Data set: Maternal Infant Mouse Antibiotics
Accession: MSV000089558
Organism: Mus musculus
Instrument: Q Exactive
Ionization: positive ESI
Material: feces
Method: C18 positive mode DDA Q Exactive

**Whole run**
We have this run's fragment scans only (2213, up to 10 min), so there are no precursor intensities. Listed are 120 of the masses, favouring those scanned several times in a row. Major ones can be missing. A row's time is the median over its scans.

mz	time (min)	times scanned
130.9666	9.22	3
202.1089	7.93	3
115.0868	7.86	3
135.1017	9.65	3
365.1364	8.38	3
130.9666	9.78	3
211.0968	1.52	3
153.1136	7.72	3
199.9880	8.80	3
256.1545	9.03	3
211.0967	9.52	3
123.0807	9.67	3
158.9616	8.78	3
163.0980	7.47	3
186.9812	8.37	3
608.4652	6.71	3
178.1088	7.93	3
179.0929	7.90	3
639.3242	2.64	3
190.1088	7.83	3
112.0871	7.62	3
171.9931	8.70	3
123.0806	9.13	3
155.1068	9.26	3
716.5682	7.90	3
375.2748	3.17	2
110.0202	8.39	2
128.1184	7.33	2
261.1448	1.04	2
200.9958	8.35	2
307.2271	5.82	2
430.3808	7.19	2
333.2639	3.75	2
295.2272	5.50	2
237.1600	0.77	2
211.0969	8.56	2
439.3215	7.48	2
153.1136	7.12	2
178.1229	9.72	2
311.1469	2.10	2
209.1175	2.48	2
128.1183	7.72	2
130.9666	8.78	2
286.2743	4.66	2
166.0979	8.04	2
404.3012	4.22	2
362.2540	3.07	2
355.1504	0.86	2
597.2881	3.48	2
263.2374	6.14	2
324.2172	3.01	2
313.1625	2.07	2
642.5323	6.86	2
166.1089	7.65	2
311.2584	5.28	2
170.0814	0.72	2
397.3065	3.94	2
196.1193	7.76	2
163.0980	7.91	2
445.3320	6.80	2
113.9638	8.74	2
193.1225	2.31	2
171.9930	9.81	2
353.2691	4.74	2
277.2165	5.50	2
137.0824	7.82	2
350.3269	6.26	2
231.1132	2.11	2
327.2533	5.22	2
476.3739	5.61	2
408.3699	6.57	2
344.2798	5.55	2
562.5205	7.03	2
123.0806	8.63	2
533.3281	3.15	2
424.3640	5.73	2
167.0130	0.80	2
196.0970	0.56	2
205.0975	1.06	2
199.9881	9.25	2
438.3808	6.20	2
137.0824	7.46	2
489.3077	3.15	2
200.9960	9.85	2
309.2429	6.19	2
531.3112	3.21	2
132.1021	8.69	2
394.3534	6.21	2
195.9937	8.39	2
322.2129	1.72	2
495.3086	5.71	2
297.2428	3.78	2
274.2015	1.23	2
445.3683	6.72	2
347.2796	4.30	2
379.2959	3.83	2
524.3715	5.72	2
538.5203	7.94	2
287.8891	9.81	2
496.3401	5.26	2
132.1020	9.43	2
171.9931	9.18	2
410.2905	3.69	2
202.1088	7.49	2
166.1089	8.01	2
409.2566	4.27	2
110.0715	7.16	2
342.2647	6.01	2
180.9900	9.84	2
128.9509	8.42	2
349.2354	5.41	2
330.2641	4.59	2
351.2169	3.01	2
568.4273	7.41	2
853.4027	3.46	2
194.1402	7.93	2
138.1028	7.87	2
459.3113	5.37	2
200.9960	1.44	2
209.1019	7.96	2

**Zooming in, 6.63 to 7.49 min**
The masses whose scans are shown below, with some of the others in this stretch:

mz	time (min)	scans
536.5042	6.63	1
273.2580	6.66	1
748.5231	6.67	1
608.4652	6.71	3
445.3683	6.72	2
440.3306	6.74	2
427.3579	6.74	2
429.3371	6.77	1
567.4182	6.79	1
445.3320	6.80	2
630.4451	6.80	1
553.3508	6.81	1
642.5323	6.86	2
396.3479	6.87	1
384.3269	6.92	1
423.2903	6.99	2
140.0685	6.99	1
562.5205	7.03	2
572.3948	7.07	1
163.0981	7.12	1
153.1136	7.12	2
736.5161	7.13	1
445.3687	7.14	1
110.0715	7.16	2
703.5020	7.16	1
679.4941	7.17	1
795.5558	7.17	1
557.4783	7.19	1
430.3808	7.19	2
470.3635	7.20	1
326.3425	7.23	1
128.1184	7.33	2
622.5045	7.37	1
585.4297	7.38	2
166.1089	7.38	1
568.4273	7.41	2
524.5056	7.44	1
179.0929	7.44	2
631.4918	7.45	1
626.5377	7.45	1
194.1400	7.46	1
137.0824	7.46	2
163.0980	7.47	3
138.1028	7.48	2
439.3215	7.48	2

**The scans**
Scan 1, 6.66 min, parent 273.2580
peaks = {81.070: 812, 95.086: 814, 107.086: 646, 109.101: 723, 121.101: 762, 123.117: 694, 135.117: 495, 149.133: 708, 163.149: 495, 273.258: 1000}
Formula only (level 4): ion C20H33+; adduct uncertain.
Annotated peaks:
81.070 C6H9+
95.086 C7H11+
107.086 C8H11+
109.101 C8H13+
123.117 C9H15+
135.117 C10H15+
149.133 C11H17+
163.149 C12H19+
273.258 C20H33+ precursor

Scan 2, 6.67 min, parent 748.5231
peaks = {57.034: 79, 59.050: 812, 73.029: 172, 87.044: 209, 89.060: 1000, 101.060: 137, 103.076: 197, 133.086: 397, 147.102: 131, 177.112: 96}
Ranked ion formulas (unconfirmed): C39H74NO12+, score 0.15. Small ions: 147.102 C7H15O3+, 133.086 C6H13O3+, 103.076 C5H11O2+, 101.060 C5H9O2+, 89.060 C4H9O2+, 87.044 C4H7O2+, 73.029 C3H5O2+, 59.050 C3H7O+.

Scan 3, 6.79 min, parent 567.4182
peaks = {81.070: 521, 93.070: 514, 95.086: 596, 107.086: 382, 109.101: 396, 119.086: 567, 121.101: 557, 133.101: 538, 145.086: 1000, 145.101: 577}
Composition C40H55O2+; not identified further. (p = 1.00). Class: Prenol lipids.
Annotated peaks:
81.070 C6H9+
93.070 C7H9+
95.086 C7H11+
107.086 C8H11+
109.101 C8H13+
119.086 C9H11+
133.101 C10H13+
145.101 C11H13+

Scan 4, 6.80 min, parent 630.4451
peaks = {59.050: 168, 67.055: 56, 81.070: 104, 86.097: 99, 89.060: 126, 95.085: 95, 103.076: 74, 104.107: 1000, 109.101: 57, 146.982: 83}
A weak lead: LPC 24:0, C32H66NO7P, [M+Na]+. Another ion of the same compound would help confirm this. (p = 0.53).
Annotated peaks:
59.050 C3H7O+
67.055 C5H7+
81.070 C6H9+
86.097 C5H12N+
95.085 C7H11+
103.076 C5H11O2+
104.107 C5H14NO+
109.101 C8H13+
146.982 C2H5NaO4P+

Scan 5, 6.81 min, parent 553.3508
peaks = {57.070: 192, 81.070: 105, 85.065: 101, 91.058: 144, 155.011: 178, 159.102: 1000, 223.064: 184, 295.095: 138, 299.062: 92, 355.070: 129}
Small ions: 159.102 C8H15O3+, 85.065 C5H9O+, 81.070 C6H9+.

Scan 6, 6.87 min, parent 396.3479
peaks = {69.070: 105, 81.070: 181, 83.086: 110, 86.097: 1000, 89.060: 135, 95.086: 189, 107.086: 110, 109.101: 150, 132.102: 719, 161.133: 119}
Tentative: FA 18:1 amide of leucine (C24H45NO3, [M+H]+). Belongs to N-acyl amide.
Annotated peaks:
69.070 C5H9+
81.070 C6H9+
86.097 C5H12N+
95.086 C7H11+
107.086 C8H11+
109.101 C8H13+
132.102 C6H14NO2+
161.133 C12H17+

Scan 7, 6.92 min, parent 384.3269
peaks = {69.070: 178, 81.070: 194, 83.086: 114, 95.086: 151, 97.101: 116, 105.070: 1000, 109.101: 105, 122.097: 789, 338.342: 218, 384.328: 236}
[M+H]+ of C26H41NO. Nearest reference: FA 18:2 amide of phenethylamine; the fit is partial. Double-bond position and branching are not determined. Compound class: N-acyl amide.
Annotated peaks:
81.070 C6H9+
83.086 C6H11+
95.086 C7H11+
97.101 C7H13+
105.070 C8H9+
109.101 C8H13+
122.097 C8H12N+
384.328 C26H42NO+ precursor

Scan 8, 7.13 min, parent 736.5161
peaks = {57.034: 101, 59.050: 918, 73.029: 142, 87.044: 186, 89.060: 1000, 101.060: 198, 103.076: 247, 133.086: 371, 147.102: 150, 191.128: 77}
Small ions: 147.102 C7H15O3+, 133.086 C6H13O3+, 103.076 C5H11O2+, 101.060 C5H9O2+, 89.060 C4H9O2+, 87.044 C4H7O2+, 73.029 C3H5O2+, 59.050 C3H7O+, 57.034 C3H5O+.

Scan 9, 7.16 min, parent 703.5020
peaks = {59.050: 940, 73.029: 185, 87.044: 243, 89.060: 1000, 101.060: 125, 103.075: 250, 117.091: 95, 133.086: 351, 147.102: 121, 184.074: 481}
Ranked ion formulas (unconfirmed): C37H72N2O8P+, score 0.16. Small ions: 147.102 C7H15O3+, 133.086 C6H13O3+, 117.091 C6H13O2+, 103.075 C5H11O2+, 101.060 C5H9O2+, 89.060 C4H9O2+, 87.044 C4H7O2+, 73.029 C3H5O2+, 59.050 C3H7O+.

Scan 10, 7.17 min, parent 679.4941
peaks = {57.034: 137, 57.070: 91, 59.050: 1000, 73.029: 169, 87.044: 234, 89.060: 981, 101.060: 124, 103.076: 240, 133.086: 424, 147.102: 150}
Small ions: 147.102 C7H15O3+, 133.086 C6H13O3+, 103.076 C5H11O2+, 101.060 C5H9O2+, 89.060 C4H9O2+, 87.044 C4H7O2+, 73.029 C3H5O2+, 59.050 C3H7O+, 57.070 C4H9+, 57.034 C3H5O+.

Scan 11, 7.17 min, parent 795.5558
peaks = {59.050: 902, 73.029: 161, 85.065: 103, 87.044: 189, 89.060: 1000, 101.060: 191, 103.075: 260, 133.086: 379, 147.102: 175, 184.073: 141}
Small ions: 147.102 C7H15O3+, 133.086 C6H13O3+, 103.075 C5H11O2+, 101.060 C5H9O2+, 89.060 C4H9O2+, 87.044 C4H7O2+, 85.065 C5H9O+, 73.029 C3H5O2+, 59.050 C3H7O+.

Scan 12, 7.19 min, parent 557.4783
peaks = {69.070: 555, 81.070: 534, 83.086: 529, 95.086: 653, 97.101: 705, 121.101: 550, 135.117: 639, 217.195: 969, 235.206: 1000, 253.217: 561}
Ion C33H65O6+; neutral C33H64O6, RDBE 2; structure open.
Annotated peaks:
69.070 C5H9+
81.070 C6H9+
83.086 C6H11+
95.086 C7H11+
97.101 C7H13+
135.117 C10H15+
217.195 C16H25+
235.206 C16H27O+
253.217 C16H29O2+

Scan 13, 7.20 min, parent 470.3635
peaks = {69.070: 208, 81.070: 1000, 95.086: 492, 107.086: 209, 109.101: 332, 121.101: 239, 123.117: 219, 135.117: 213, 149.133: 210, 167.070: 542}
Composition C30H48NO3+; not identified further. (p = 1.00). Class: Prenol lipids.
Annotated peaks:
69.070 C5H9+
81.070 C6H9+
95.086 C7H11+
107.086 C8H11+
109.101 C8H13+
123.117 C9H15+
135.117 C10H15+
149.133 C11H17+
167.070 C9H11O3+

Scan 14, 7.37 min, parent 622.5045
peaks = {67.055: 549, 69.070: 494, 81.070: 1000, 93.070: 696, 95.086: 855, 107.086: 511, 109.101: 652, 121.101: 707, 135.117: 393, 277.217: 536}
Best ion formula, uncertain: C37H68NO6+. (p = 0.53).
Candidates for C37H64O6 [M+NH4]+, with the chance of each:
CCCCCC1OC1CC=CCCCCCCCC(=O)OCOC(=O)CCCCCCCC=CCC1OC1CCCCC (0.10)
CCCCCCCCCCC(O)C1CCC(C2CCC(C3CCC(CCCCCCCCCC4=CC(C)OC4=O)O3)O2)O1 (0.04)
Chamuvarinin, CCCCCCC1CCCC(C2CCC(C3CCC(C(O)CCCCCCCCCCCCC4=CC(C)OC4=O)O3)O2)O1 (0.04)
CCCCCCCCCCC(O)C1CCC(C2CCC(C(O)CCCCCCCCCC=CCC3=CC(C)OC3=O)O2)O1 (0.04)
CCCCCCCCCCCCC(O)C1CCC(C2CCC(CC=CCCCCCCC(O)CC3=CC(C)OC3=O)O2)O1 (0.03)
not listed (0.75)
Annotated peaks:
67.055 C5H7+
69.070 C5H9+
81.070 C6H9+
93.070 C7H9+
95.086 C7H11+
107.086 C8H11+
109.101 C8H13+
135.117 C10H15+
277.217 C18H29O2+

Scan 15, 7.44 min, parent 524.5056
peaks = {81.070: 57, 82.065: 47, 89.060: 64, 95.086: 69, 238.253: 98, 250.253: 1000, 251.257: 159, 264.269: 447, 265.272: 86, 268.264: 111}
Level 3: Cer 33:1;O2 | C33H65NO3 | [M+H]+. Sum composition; the individual chains are not resolved.
Annotated peaks:
81.070 C6H9+
82.065 C5H8N+
95.086 C7H11+
238.253 C16H32N+
250.253 C17H32N+
264.269 C18H34N+
268.264 C17H34NO+

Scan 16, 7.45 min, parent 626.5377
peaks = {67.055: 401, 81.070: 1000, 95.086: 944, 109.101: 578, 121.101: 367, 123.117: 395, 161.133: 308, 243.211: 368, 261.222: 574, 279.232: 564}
C37H72NO6+; most likely C37H68O6 as [M+NH4]+. No structure assigned. (p = 0.97).
Candidates for C37H68O6 [M+NH4]+, with the chance of each:
CCCCCCC(O)CC=CCCCCCCCC(=O)OCOC(=O)CCCCCCCC=CCC(O)CCCCCC (0.09)
CCCCCC=CCC(O)CCCCCCCCC(=O)OCOC(=O)CCCCCCCCC(O)CC=CCCCCC (0.05)
not listed (0.86)
Annotated peaks:
67.055 C5H7+
81.070 C6H9+
95.086 C7H11+
109.101 C8H13+
123.117 C9H15+
161.133 C12H17+
243.211 C18H27+
261.222 C18H29O+
279.232 C18H31O2+

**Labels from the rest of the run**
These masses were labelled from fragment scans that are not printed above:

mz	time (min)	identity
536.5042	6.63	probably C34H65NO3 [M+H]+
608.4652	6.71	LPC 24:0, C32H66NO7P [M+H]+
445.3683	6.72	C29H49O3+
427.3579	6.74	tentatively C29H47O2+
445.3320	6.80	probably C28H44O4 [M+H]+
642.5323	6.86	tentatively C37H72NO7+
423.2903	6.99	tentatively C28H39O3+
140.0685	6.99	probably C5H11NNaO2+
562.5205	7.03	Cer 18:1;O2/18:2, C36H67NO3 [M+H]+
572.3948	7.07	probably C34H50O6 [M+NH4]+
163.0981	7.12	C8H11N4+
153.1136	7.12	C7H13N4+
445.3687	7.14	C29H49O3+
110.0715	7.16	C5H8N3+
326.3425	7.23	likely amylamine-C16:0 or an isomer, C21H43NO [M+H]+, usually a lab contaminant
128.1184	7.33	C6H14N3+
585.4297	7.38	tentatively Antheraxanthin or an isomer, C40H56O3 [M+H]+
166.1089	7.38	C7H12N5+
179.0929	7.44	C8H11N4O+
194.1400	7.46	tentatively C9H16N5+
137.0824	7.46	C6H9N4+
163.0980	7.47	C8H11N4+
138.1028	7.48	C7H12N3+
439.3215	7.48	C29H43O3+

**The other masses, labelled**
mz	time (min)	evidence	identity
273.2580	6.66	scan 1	C20H33+
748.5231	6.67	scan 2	unlabelled
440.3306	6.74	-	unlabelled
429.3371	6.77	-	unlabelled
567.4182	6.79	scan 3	C40H55O2+
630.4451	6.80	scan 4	tentatively LPC 24:0, C32H66NO7P [M+Na]+
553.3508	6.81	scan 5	unlabelled
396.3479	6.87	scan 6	tentatively FA 18:1 amide of leucine or an isomer, C24H45NO3 [M+H]+
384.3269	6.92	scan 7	tentatively FA 18:2 amide of phenethylamine or an isomer, C26H41NO [M+H]+
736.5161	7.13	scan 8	unlabelled
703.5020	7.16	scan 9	unlabelled
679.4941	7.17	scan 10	unlabelled
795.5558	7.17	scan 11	unlabelled
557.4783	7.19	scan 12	C33H65O6+
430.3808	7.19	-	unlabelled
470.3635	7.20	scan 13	C30H48NO3+
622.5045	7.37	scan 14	tentatively C37H68NO6+
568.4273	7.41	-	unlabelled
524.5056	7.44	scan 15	Cer 33:1;O2, C33H65NO3 [M+H]+
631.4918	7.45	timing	probably [M+Na]+ of the molecule that gives 626.5377 (C37H68O6)
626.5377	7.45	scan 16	probably C37H68O6 [M+NH4]+

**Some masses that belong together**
- At 7.45 min, 2 masses probably come from one molecule, C37H68O6: 626.5377 [M+NH4]+ and 631.4918 [M+Na]+.